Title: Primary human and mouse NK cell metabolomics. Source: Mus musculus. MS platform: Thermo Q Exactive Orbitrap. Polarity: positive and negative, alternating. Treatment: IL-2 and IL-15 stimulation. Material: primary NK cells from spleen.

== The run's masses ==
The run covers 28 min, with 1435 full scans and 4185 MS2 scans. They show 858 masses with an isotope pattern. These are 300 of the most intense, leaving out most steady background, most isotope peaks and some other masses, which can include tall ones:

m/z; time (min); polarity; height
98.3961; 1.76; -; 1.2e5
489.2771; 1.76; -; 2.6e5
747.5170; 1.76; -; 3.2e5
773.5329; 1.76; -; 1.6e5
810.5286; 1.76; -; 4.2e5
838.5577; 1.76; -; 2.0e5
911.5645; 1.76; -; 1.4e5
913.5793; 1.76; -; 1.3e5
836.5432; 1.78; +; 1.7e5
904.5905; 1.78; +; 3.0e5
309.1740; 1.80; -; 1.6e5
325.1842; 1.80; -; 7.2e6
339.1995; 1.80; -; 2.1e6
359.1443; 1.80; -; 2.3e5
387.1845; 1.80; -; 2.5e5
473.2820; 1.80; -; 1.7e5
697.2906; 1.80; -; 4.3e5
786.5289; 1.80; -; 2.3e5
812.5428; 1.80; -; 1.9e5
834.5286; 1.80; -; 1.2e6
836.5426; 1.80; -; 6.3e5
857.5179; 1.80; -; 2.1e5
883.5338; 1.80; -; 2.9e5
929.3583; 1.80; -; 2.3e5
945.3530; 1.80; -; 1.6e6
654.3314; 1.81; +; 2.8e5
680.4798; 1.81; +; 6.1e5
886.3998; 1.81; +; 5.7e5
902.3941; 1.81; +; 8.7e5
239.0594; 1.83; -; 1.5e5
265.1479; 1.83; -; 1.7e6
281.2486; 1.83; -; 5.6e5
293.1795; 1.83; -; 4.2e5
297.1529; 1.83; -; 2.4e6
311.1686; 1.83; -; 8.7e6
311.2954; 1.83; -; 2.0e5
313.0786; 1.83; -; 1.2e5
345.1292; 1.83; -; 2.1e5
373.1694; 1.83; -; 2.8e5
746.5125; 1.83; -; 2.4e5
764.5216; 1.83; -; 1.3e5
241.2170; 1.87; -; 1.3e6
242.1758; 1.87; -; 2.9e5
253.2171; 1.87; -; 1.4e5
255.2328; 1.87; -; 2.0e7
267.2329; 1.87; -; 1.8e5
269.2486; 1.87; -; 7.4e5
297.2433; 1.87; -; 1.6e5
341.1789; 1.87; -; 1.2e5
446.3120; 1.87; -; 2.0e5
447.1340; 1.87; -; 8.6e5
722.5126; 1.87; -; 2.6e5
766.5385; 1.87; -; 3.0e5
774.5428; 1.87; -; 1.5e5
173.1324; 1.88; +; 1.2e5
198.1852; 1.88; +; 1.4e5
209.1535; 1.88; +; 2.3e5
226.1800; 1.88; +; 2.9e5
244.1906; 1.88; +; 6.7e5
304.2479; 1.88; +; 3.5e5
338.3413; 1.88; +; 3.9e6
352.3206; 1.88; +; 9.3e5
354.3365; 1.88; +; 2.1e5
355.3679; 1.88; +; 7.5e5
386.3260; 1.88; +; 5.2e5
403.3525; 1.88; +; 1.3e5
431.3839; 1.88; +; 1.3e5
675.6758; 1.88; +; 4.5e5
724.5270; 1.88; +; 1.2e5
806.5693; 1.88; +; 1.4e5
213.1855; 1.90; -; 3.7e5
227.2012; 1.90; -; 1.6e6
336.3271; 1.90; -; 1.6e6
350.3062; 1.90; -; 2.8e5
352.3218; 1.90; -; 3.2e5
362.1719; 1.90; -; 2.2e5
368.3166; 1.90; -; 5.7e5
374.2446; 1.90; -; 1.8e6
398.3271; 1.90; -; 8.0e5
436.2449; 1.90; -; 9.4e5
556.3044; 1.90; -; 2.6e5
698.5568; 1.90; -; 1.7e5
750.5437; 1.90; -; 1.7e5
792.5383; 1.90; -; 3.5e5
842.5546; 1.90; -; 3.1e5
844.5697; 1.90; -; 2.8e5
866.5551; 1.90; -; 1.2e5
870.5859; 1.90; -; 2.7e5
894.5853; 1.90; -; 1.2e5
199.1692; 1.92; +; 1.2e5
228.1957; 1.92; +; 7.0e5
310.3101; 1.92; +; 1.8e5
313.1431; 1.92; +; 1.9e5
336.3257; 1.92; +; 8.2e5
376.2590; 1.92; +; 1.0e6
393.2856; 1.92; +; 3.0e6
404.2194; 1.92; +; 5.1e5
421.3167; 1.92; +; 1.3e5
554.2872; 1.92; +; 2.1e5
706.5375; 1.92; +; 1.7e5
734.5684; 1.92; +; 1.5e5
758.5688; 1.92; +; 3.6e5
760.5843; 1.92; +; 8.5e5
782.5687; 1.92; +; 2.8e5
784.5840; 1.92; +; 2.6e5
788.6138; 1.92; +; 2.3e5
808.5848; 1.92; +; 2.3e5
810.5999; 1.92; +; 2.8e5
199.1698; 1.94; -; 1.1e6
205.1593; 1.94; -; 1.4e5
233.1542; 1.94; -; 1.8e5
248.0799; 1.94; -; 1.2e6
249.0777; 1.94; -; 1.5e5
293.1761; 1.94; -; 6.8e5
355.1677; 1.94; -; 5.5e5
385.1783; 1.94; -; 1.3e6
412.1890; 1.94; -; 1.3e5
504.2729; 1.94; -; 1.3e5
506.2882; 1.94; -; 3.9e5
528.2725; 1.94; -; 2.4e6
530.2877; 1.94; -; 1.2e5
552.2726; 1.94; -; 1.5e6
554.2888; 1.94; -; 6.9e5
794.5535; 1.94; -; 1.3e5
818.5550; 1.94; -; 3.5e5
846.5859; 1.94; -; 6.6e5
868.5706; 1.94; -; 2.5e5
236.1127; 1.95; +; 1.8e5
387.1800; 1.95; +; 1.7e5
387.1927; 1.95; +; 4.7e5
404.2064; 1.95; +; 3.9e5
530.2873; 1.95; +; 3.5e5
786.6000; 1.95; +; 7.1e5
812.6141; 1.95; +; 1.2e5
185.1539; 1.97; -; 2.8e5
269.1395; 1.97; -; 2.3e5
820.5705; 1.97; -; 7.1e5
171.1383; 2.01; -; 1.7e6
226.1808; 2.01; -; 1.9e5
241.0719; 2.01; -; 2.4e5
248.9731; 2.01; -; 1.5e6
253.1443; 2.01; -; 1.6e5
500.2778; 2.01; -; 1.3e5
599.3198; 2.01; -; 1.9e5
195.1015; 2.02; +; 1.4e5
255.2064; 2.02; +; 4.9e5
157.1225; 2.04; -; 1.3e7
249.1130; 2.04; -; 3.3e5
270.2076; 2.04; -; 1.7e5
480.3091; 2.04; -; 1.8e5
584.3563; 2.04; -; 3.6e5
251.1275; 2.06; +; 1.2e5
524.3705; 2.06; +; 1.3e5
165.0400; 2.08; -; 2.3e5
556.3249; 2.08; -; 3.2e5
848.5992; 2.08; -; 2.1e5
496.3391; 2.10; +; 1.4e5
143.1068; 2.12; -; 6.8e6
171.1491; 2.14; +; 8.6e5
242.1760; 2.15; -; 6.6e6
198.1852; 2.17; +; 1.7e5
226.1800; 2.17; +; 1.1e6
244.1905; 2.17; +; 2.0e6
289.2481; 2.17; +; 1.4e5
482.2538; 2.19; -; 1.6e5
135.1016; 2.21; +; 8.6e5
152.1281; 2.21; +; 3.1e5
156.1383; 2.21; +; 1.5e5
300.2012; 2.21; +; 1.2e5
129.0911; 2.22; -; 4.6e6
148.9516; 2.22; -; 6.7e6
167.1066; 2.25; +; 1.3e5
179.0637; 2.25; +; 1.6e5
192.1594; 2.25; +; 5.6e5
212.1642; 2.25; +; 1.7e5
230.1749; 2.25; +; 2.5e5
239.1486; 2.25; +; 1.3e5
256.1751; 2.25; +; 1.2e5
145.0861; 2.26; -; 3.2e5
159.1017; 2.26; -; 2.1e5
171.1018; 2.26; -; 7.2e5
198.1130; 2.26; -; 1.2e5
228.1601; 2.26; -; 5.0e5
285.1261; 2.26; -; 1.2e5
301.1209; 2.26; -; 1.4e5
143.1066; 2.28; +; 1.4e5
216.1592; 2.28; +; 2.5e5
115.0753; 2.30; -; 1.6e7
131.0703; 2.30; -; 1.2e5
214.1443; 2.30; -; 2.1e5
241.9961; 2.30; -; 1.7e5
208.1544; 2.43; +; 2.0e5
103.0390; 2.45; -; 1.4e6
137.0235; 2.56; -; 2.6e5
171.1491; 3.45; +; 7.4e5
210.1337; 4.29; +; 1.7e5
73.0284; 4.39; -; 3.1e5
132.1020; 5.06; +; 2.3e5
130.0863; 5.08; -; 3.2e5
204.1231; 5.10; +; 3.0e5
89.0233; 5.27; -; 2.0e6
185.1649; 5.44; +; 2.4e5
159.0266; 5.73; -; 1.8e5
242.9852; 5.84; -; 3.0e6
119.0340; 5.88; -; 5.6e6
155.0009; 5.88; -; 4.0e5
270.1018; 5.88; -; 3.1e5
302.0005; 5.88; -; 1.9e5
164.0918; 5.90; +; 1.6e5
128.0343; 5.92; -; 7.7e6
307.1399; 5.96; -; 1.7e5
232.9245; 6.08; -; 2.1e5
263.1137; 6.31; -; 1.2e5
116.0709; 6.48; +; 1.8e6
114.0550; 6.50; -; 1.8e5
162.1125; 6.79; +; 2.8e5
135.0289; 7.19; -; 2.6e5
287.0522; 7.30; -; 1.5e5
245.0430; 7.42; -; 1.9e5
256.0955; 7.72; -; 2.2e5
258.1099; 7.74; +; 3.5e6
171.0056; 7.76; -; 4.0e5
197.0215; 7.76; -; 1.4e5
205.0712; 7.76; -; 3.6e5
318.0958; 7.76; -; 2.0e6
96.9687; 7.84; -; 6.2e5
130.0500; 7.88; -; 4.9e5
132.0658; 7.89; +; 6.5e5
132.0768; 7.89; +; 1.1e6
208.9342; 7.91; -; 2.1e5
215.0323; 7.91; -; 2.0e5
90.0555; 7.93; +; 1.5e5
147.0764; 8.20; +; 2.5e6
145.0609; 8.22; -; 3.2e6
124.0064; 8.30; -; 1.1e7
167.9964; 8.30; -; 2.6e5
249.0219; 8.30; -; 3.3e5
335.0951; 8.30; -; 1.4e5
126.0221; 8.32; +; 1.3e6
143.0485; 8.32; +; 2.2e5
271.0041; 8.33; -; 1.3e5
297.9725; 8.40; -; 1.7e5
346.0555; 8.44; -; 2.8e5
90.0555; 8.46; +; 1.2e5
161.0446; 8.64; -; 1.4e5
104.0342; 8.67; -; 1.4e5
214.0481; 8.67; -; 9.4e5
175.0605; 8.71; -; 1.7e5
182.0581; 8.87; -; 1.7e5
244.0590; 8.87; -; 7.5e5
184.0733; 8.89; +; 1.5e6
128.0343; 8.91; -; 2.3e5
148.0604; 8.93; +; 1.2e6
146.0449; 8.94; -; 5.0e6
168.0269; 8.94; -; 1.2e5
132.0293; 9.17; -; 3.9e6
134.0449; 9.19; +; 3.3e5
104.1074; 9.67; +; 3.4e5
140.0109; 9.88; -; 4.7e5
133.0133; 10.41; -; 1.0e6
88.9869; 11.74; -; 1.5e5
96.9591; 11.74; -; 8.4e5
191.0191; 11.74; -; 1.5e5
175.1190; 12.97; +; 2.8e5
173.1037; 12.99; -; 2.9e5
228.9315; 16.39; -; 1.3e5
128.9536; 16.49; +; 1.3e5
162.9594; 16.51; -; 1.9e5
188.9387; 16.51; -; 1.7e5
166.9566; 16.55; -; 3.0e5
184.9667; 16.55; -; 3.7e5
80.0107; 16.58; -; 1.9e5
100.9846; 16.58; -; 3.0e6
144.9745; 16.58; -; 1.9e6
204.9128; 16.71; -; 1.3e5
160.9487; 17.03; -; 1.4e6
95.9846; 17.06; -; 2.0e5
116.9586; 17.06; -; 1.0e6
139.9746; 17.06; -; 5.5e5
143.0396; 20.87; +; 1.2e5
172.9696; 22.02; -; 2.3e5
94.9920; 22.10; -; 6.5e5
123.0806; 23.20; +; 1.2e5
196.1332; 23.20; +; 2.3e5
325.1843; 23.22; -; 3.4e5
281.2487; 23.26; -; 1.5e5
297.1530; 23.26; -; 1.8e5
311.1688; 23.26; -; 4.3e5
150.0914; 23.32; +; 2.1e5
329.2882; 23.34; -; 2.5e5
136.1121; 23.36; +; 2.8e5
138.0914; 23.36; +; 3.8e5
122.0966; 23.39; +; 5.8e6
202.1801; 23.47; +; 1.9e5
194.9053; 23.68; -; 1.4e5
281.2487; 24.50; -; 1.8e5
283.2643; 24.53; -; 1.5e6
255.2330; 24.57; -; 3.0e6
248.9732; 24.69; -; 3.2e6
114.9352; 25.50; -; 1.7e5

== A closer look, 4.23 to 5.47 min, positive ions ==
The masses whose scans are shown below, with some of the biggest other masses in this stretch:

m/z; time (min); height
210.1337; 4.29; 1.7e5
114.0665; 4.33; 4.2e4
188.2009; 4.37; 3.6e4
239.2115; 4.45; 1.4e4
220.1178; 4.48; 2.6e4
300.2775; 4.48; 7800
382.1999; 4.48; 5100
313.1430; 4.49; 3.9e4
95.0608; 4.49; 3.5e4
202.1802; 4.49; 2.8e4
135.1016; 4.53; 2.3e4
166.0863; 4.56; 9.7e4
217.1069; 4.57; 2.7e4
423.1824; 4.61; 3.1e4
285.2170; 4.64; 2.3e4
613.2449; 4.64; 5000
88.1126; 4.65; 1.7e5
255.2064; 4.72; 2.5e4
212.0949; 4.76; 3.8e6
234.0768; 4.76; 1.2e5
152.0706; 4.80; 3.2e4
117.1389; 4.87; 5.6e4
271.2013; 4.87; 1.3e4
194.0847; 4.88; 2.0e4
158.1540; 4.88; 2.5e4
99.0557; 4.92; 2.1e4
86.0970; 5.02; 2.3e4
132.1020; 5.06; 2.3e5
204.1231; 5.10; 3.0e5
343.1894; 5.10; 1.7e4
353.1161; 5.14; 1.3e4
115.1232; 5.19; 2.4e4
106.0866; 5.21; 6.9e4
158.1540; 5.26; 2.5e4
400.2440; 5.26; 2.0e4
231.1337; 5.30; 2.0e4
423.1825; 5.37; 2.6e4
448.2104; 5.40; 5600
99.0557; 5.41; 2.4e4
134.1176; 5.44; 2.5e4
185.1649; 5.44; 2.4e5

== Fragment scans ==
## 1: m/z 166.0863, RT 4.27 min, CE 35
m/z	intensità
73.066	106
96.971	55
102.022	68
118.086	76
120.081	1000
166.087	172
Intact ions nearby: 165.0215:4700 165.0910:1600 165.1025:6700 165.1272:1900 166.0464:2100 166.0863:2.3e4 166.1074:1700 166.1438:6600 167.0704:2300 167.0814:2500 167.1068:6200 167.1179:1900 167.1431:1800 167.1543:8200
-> C9H12NO2+; most likely C9H11NO2 as [M+H]+. No structure assigned. (p = 0.78).
Fragment ions: m/z 73.066 C4H9O+ (loss of C5H3NO) | m/z 120.081 C8H10N+ (loss of CH2O2) | m/z 166.087 C9H12NO2+ (precursor)
Structure candidates for C9H11NO2 [M+H]+, most likely first: Phenylalanine, NC(Cc1ccccc1)C(=O)O, p=0.11 | other, p=0.89

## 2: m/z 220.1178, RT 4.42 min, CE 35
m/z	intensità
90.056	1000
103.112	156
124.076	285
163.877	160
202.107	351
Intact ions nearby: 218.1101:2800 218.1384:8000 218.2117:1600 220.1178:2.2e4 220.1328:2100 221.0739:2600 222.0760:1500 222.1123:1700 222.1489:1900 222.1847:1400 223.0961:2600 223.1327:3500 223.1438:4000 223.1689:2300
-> Tentatively pantothenic acid, CC(C)(CO)C(O)C(=O)NCCC(=O)O (C9H17NO5, [M+H]+). (p = 0.65).
Fragment ions: m/z 90.056 C3H8NO2+ | m/z 103.112 C6H15O+ | m/z 124.076 C7H10NO+ | m/z 202.107 C9H16NO4+ (loss of H2O)
Structure candidates for C9H17NO5 [M+H]+, most likely first: pantothenic acid, CC(C)(CO)C(O)C(=O)NCCC(=O)O, p=0.65 | other, p=0.35

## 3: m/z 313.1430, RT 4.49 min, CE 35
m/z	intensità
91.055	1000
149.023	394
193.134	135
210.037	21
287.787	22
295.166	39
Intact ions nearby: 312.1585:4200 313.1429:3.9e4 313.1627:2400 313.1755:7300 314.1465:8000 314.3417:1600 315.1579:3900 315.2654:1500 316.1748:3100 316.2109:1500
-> [M+H]+ of C19H20O4; probably Benzyl butyl phthalate, CCCCOC(=O)c1ccccc1C(=O)OCc1ccccc1 or a near isomer. (p = 0.86). Class: Benzene and substituted derivatives.
Fragment ions: m/z 91.055 C7H7+ | m/z 149.023 C8H5O3+

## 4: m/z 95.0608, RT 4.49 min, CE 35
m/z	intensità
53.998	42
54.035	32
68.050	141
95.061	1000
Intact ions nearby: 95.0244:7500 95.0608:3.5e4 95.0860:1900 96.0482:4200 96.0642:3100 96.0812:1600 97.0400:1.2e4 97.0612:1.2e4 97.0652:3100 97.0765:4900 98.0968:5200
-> C5H7N2+; most likely C5H6N2 as [M+H]+. No structure assigned. (p = 0.74).
Fragment ions: m/z 54.035 C3H4N+ (loss of C2H3N) | m/z 68.050 C4H6N+ (loss of HCN) | m/z 95.061 C5H7N2+ (precursor)
Structure candidates for C5H6N2 [M+H]+, most likely first: 2-methylpyrazine, Cc1cnccn1, p=0.26 | other, p=0.74

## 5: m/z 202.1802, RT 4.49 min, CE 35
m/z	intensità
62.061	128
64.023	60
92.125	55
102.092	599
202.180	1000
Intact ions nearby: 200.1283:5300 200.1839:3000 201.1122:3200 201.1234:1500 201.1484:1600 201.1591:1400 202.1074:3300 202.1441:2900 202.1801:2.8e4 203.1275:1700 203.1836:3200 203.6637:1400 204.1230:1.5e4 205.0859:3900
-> Likely 4-Hydroxy-1-(2-hydroxyethyl)-2,2,6,6-tetramethylpiperidine, CC1(C)CC(O)CC(C)(C)N1CCO (C11H23NO2, [M+H]+). (p = 0.81).
Fragment ions: m/z 62.061 C2H8NO+ | m/z 102.092 C5H12NO+ | m/z 202.180 C11H24NO2+ (precursor)
Structure candidates for C11H23NO2 [M+H]+, most likely first: 4-Hydroxy-1-(2-hydroxyethyl)-2,2,6,6-tetramethylpiperidine, CC1(C)CC(O)CC(C)(C)N1CCO, p=0.81 | other, p=0.19

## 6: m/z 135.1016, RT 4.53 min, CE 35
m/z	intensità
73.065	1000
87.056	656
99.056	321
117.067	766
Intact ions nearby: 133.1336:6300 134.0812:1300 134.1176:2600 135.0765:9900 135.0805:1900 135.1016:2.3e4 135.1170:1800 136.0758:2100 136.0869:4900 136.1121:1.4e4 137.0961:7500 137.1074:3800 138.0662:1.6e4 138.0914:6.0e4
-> [M+H]+ of C6H14O3; a weak lead is 2-(2-Ethoxyethoxy)ethanol, CCOCCOCCO or something close to it. Much of the strong signal is not assigned to this ion.

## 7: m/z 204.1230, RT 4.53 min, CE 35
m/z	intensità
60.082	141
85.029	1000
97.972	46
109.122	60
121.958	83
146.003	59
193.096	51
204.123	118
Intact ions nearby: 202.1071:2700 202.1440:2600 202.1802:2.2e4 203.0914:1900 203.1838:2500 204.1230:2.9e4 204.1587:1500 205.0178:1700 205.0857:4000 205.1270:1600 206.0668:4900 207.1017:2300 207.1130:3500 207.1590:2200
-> Tentatively Acetylcarnitine, CC(=O)OC(CC(=O)O)C[N+](C)(C)C (C9H18NO4, [M]+). (p = 0.62).
Fragment ions: m/z 60.082 C3H10N+ | m/z 85.029 C4H5O2+ | m/z 204.123 C9H18NO4+ (precursor)
Structure candidates for C9H18NO4 [M]+, most likely first: Acetylcarnitine, CC(=O)OC(CC(=O)O)C[N+](C)(C)C, p=0.62 | other, p=0.38

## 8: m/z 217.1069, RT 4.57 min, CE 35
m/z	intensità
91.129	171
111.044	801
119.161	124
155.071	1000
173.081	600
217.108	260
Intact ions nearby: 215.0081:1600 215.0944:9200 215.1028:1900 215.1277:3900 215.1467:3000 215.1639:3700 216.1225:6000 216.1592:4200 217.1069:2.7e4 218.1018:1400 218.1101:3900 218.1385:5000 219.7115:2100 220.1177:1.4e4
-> Tentative composition C10H17O5+. (p = 0.54).
Fragment ions: m/z 111.044 C6H7O2+ | m/z 155.071 C8H11O3+ (loss of C2H6O2) | m/z 173.081 C8H13O4+ (loss of C2H4O) | m/z 217.108 C10H17O5+ (precursor)

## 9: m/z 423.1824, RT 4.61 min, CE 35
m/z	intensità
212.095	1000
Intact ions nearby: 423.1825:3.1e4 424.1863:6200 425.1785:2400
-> Composition C14H35N2O8S2+; not identified further. This ion alone may not settle the call. (p = 0.94).
Fragment ions: m/z 212.095 C7H18NO4S+

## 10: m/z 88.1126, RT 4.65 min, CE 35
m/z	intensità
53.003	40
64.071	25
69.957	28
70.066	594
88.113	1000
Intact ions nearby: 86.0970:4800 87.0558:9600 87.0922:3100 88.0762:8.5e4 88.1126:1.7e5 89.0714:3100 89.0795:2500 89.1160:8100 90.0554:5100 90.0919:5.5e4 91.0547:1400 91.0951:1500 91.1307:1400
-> Tentative composition C5H14N+.

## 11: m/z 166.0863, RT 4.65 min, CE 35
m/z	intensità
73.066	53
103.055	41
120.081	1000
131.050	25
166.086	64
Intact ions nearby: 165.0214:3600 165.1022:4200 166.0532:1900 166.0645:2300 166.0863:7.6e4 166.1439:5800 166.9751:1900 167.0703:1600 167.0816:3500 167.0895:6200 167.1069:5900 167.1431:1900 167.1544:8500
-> Phenylalanine, NC(Cc1ccccc1)C(=O)O; C9H11NO2, [M+H]+. No standard was run. (p = 0.93). Class: Carboxylic acids and derivatives.
Fragment ions: m/z 73.066 C4H9O+ (loss of C5H3NO) | m/z 103.055 C8H7+ (loss of CH5NO2) | m/z 120.081 C8H10N+ phenylalanine immonium | m/z 166.086 C9H12NO2+ (precursor)
Structure candidates for C9H11NO2 [M+H]+, most likely first: Phenylalanine, NC(Cc1ccccc1)C(=O)O, p=0.93 | other, p=0.07

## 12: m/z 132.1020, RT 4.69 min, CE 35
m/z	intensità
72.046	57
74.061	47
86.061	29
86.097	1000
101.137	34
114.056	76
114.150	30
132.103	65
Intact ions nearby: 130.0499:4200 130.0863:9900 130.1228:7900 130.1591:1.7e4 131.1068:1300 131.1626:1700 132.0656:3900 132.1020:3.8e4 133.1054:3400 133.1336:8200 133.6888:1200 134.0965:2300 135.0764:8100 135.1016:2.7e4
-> C6H14NO2+; most likely C6H13NO2 as [M+H]+. No structure assigned. (p = 0.96).
Fragment ions: m/z 72.046 C3H6NO+ (loss of C3H8O) | m/z 74.061 C3H8NO+ (loss of C3H6O) | m/z 86.097 C5H12N+ (loss of CH2O2) | m/z 132.103 C6H14NO2+ (precursor)
Structure candidates for C6H13NO2 [M+H]+, most likely first: 2-(propylamino)propanoic acid, CCCNC(C)C(=O)O, p=0.10 | Leucine, CC(C)CC(N)C(=O)O, p=0.09 | other, p=0.81

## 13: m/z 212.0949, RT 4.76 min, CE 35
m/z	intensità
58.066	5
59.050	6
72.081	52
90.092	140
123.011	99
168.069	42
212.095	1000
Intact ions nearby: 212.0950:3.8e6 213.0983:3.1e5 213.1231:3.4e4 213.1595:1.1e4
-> Composition C7H18NO4S+; not identified further. (p = 1.00). Class: Organic sulfonic acids and derivatives.
Fragment ions: m/z 59.050 C3H7O+ | m/z 72.081 C4H10N+ | m/z 90.092 C4H12NO+ | m/z 123.011 C3H7O3S+ (loss of C4H11NO) | m/z 168.069 C5H14NO3S+ (loss of C2H4O) | m/z 212.095 C7H18NO4S+ (precursor)

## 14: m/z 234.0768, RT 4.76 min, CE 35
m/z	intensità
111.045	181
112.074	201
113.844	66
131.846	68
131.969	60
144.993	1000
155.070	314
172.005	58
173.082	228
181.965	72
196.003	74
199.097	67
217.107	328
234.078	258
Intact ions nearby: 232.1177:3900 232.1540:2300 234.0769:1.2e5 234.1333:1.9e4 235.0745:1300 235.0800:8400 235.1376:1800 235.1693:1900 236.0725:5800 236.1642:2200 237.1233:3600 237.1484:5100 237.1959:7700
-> C7H17NNaO4S+; most likely C7H17NO4S as [M+Na]+. No structure assigned. (p = 0.75). Class: Organic sulfonic acids and derivatives.
Fragment ions: m/z 111.045 C6H7O2+ | m/z 112.074 C4H11NNaO+ | m/z 144.993 C3H6NaO3S+ (loss of C4H11NO) | m/z 155.070 C6H12NaO3+ (loss of CH5NOS) | m/z 234.078 C7H17NNaO4S+ (precursor)
Structure candidates for C7H17NO4S [M+Na]+, most likely first: C[N+](C)(CCO)CCCS(=O)(=O)[O-], p=0.35 | other, p=0.65

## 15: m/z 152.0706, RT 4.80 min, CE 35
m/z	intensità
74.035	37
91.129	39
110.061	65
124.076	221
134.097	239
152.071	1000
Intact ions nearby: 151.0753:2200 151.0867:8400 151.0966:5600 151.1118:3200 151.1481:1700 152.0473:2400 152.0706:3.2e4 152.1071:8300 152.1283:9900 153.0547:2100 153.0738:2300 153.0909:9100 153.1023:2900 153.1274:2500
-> Tentative composition C8H10NO2+. (p = 0.89).
Fragment ions: m/z 110.061 C6H8NO+ (loss of C2H2O) | m/z 124.076 C7H10NO+ (loss of CO) | m/z 152.071 C8H10NO2+ (precursor)
Structure candidates for C8H9NO2 [M+H]+, most likely first: 4,5-dihydro-2H-isoindole-1,3-diol, Oc1[nH]c(O)c2c1C=CCC2, p=0.16 | (2,4-dimethyl-3-pyridinyl) formate, Cc1ccnc(C)c1OC=O, p=0.05 | 1-buta-1,3-dienylpyrrole-2,5-diol, C=CC=Cn1c(O)ccc1O, p=0.03 | 3-hydroxy-2,5-dimethylpyridine-4-carbaldehyde, Cc1cnc(C)c(O)c1C=O, p=0.03 | other, p=0.73

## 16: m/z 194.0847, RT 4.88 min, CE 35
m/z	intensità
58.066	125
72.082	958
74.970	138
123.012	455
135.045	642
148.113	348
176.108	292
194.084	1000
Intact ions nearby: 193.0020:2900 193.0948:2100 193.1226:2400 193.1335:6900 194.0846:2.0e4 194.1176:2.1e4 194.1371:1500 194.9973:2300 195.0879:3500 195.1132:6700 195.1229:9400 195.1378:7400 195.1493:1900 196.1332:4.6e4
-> Composition C7H16NO3S+; not identified further. This ion alone may not settle the call. (p = 0.98).
Fragment ions: m/z 58.066 C3H8N+ | m/z 72.082 C4H10N+ | m/z 123.012 C3H7O3S+ (loss of C4H9N) | m/z 194.084 C7H16NO3S+ (precursor)

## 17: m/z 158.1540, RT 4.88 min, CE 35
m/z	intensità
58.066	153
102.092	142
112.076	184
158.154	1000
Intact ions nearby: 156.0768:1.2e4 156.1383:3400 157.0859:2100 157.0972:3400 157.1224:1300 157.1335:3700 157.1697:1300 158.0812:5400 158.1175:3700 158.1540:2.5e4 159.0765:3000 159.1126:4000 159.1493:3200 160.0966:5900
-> C9H20NO+; most likely C9H19NO as [M+H]+. No structure assigned. (p = 0.70).
Fragment ions: m/z 58.066 C3H8N+ | m/z 102.092 C5H12NO+ (loss of C4H8) | m/z 158.154 C9H20NO+ (precursor)
Structure candidates for C9H19NO [M+H]+, most likely first: 2,2,6,6-Tetramethyl-4-piperidinol, CC1(C)CC(O)CC(C)(C)N1, p=0.11 | 4-(tert-butylamino)pentan-2-one, CC(=O)CC(C)NC(C)(C)C, p=0.05 | other, p=0.84

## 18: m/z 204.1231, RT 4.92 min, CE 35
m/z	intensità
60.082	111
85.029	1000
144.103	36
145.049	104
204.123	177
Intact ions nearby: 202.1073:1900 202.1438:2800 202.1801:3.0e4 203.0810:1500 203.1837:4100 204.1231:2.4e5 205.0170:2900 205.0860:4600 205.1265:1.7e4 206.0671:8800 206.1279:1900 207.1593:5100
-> Composition C9H18NO4+; not identified further. (p = 1.00).
Fragment ions: m/z 60.082 C3H10N+ | m/z 85.029 C4H5O2+ | m/z 145.049 C6H9O4+ (loss of C3H9N) | m/z 204.123 C9H18NO4+ (precursor)

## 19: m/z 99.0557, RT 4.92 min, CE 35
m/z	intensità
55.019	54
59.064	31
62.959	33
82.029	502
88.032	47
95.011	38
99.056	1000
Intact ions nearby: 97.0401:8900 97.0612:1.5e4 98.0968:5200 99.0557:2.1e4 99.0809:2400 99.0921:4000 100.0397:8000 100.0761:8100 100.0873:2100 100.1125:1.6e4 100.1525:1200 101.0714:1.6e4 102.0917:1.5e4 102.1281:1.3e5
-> C4H7N2O+; most likely C4H6N2O as [M+H]+. No structure assigned. (p = 0.85).
Fragment ions: m/z 55.019 C3H3O+ (loss of CH4N2) | m/z 82.029 C4H4NO+ (loss of NH3) | m/z 99.056 C4H7N2O+ (precursor)

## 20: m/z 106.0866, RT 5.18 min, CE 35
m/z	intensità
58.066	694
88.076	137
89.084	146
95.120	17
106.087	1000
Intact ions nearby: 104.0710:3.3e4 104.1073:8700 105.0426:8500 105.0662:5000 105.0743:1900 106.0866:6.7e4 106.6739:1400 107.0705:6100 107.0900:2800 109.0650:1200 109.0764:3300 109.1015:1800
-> C4H12NO2+; most likely C4H11NO2 as [M+H]+. No structure assigned. (p = 0.92).
Fragment ions: m/z 58.066 C3H8N+ (loss of CH4O2) | m/z 88.076 C4H10NO+ (loss of H2O) | m/z 106.087 C4H12NO2+ (precursor)
Structure candidates for C4H11NO2 [M+H]+, most likely first: 2-hydroxy-N,N-dimethylethanamine oxide, C[N+](C)([O-])CCO, p=0.49 | other, p=0.51

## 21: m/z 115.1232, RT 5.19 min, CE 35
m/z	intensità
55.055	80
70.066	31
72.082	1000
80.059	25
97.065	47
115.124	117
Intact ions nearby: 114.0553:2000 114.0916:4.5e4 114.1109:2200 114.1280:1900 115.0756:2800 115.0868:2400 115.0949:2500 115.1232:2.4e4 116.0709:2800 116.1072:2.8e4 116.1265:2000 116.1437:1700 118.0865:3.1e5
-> C6H15N2+; most likely C6H14N2 as [M+H]+. No structure assigned. (p = 0.73).
Fragment ions: m/z 55.055 C4H7+ (loss of C2H8N2) | m/z 72.082 C4H10N+ (loss of C2H5N) | m/z 115.124 C6H15N2+ (precursor)

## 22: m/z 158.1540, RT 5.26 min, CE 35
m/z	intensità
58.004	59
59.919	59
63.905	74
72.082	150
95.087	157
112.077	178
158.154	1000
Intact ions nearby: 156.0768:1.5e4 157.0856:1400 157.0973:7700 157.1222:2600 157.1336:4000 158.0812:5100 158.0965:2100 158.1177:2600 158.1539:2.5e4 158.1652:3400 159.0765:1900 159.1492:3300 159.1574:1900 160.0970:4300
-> Tentative composition C9H20NO+.

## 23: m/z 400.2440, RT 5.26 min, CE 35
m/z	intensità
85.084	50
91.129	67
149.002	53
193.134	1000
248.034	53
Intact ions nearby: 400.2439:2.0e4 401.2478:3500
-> Candidate ion formulas, none certain: C17H39NO7P+ 0.12.

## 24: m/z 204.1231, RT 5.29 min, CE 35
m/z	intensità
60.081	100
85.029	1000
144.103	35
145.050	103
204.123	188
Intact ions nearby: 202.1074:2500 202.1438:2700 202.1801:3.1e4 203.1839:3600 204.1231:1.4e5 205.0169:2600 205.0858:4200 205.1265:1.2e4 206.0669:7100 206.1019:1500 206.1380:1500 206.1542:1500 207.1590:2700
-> Composition C9H18NO4+; not identified further. (p = 1.00). Class: Carboxylic acids and derivatives.
Fragment ions: m/z 60.081 C3H10N+ | m/z 85.029 C4H5O2+ | m/z 145.050 C6H9O4+ (loss of C3H9N) | m/z 204.123 C9H18NO4+ (precursor)

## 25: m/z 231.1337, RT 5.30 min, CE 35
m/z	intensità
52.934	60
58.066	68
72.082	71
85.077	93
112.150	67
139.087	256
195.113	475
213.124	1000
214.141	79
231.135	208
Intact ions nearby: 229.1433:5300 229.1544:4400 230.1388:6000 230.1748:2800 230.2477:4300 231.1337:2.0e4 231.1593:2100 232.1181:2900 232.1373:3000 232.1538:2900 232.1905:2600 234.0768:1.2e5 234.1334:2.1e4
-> Tentative composition C10H19N2O4+. (p = 0.57).
Fragment ions: m/z 58.066 C3H8N+ | m/z 72.082 C4H10N+ | m/z 85.077 C4H9N2+ | m/z 139.087 C7H11N2O+ (loss of C3H8O3) | m/z 195.113 C10H15N2O2+ (loss of 2 H2O) | m/z 213.124 C10H17N2O3+ (loss of H2O) | m/z 231.135 C10H19N2O4+ (precursor)

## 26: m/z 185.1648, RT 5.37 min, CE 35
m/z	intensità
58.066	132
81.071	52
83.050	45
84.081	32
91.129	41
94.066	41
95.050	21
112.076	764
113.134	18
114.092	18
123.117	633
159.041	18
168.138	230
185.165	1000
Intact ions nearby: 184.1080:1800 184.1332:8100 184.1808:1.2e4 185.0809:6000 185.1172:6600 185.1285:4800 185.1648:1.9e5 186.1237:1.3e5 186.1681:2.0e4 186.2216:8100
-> Composition C10H21N2O+; not identified further. (p = 1.00).
Fragment ions: m/z 58.066 C3H8N+ | m/z 81.071 C6H9+ | m/z 83.050 C5H7O+ | m/z 84.081 C5H10N+ | m/z 94.066 C6H8N+ | m/z 112.076 C6H10NO+ (loss of C4H11N) | m/z 123.117 C9H15+ (loss of CH6N2O) | m/z 168.138 C10H18NO+ (loss of NH3) | m/z 185.165 C10H21N2O+ (precursor)

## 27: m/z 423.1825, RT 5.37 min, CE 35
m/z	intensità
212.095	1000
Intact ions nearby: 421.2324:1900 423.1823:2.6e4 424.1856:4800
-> Tentative composition C14H35N2O8S2+. This ion alone may not settle the call. (p = 0.87).
Fragment ions: m/z 212.095 C7H18NO4S+

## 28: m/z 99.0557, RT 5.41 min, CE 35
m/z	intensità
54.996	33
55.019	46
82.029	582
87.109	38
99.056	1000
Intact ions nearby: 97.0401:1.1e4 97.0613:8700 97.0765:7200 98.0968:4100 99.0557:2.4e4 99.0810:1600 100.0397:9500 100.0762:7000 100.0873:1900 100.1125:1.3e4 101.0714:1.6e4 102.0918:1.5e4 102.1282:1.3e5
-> C4H7N2O+; most likely C4H6N2O as [M+H]+. No structure assigned. (p = 0.85).
Fragment ions: m/z 55.019 C3H3O+ (loss of CH4N2) | m/z 82.029 C4H4NO+ (loss of NH3) | m/z 99.056 C4H7N2O+ (precursor)
Structure candidates for C4H6N2O [M+H]+, most likely first: 3-methyl-1,2-oxazol-5-amine, Cc1cc(N)on1, p=0.08 | 2-oxocyclopropane-1-carboximidamide, N=C(N)C1CC1=O, p=0.03 | other, p=0.89

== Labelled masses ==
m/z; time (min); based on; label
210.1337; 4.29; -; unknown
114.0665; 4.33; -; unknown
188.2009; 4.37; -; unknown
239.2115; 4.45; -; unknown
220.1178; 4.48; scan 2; tentatively pantothenic acid, C9H17NO5 [M+H]+
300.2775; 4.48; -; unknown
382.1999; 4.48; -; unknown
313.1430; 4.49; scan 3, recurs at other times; likely Benzyl butyl phthalate or an isomer, C19H20O4 [M+H]+, usually a lab contaminant (perhaps background, or a peak's tail)
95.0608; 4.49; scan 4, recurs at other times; probably C5H6N2 [M+H]+ (perhaps background, or a peak's tail)
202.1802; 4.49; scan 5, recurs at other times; likely 4-Hydroxy-1-(2-hydroxyethyl)-2,2,6,6-tetramethylpiperidine, C11H23NO2 [M+H]+, usually a lab contaminant (perhaps background, or a peak's tail)
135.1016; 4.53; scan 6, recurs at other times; tentatively 2-(2-Ethoxyethoxy)ethanol or an isomer, C6H14O3 [M+H]+ (the spectrum may be mixed), usually a lab contaminant (perhaps background, or a peak's tail)
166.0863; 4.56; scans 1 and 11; Phenylalanine, C9H11NO2 [M+H]+
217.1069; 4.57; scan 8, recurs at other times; tentatively C10H17O5+ (perhaps background, or a peak's tail)
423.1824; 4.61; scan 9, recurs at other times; probably C14H35N2O8S2+ (perhaps background, or a peak's tail)
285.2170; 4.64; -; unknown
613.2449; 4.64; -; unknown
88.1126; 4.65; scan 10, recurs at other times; tentatively C5H14N+ (perhaps background, or a peak's tail)
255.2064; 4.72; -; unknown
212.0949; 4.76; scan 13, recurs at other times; C7H18NO4S+ (perhaps background, or a peak's tail)
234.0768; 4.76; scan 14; probably C7H17NO4S [M+Na]+
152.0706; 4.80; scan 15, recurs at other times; tentatively C8H10NO2+ (perhaps background, or a peak's tail)
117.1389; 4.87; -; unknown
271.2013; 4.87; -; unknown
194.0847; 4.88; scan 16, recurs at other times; probably C7H16NO3S+ (perhaps background, or a peak's tail)
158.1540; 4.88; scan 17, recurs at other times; probably C9H19NO [M+H]+ (perhaps background, or a peak's tail)
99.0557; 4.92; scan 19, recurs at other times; probably C4H6N2O [M+H]+ (perhaps background, or a peak's tail)
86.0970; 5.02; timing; probably an in-source fragment of the molecule that gives 132.1020 (C6H13NO2)
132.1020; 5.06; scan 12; probably C6H13NO2 [M+H]+
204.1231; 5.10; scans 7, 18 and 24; tentatively Acetylcarnitine, C9H18NO4 [M]+
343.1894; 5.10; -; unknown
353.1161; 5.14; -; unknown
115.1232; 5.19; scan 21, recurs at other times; probably C6H14N2 [M+H]+ (perhaps background, or a peak's tail)
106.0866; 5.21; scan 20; probably C4H11NO2 [M+H]+
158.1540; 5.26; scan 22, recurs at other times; tentatively C9H20NO+ (perhaps background, or a peak's tail)
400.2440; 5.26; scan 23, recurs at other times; unknown (perhaps background, or a peak's tail)
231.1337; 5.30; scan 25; tentatively C10H19N2O4+
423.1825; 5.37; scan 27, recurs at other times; tentatively C14H35N2O8S2+ (perhaps background, or a peak's tail)
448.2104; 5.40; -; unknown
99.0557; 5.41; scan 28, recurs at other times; probably C4H6N2O [M+H]+ (perhaps background, or a peak's tail)
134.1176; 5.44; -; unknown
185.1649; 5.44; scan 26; C10H21N2O+

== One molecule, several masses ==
- At 5.06 min, 2 masses probably come from one molecule, C6H13NO2: 132.1020 [M+H]+ and 86.0970 fragment.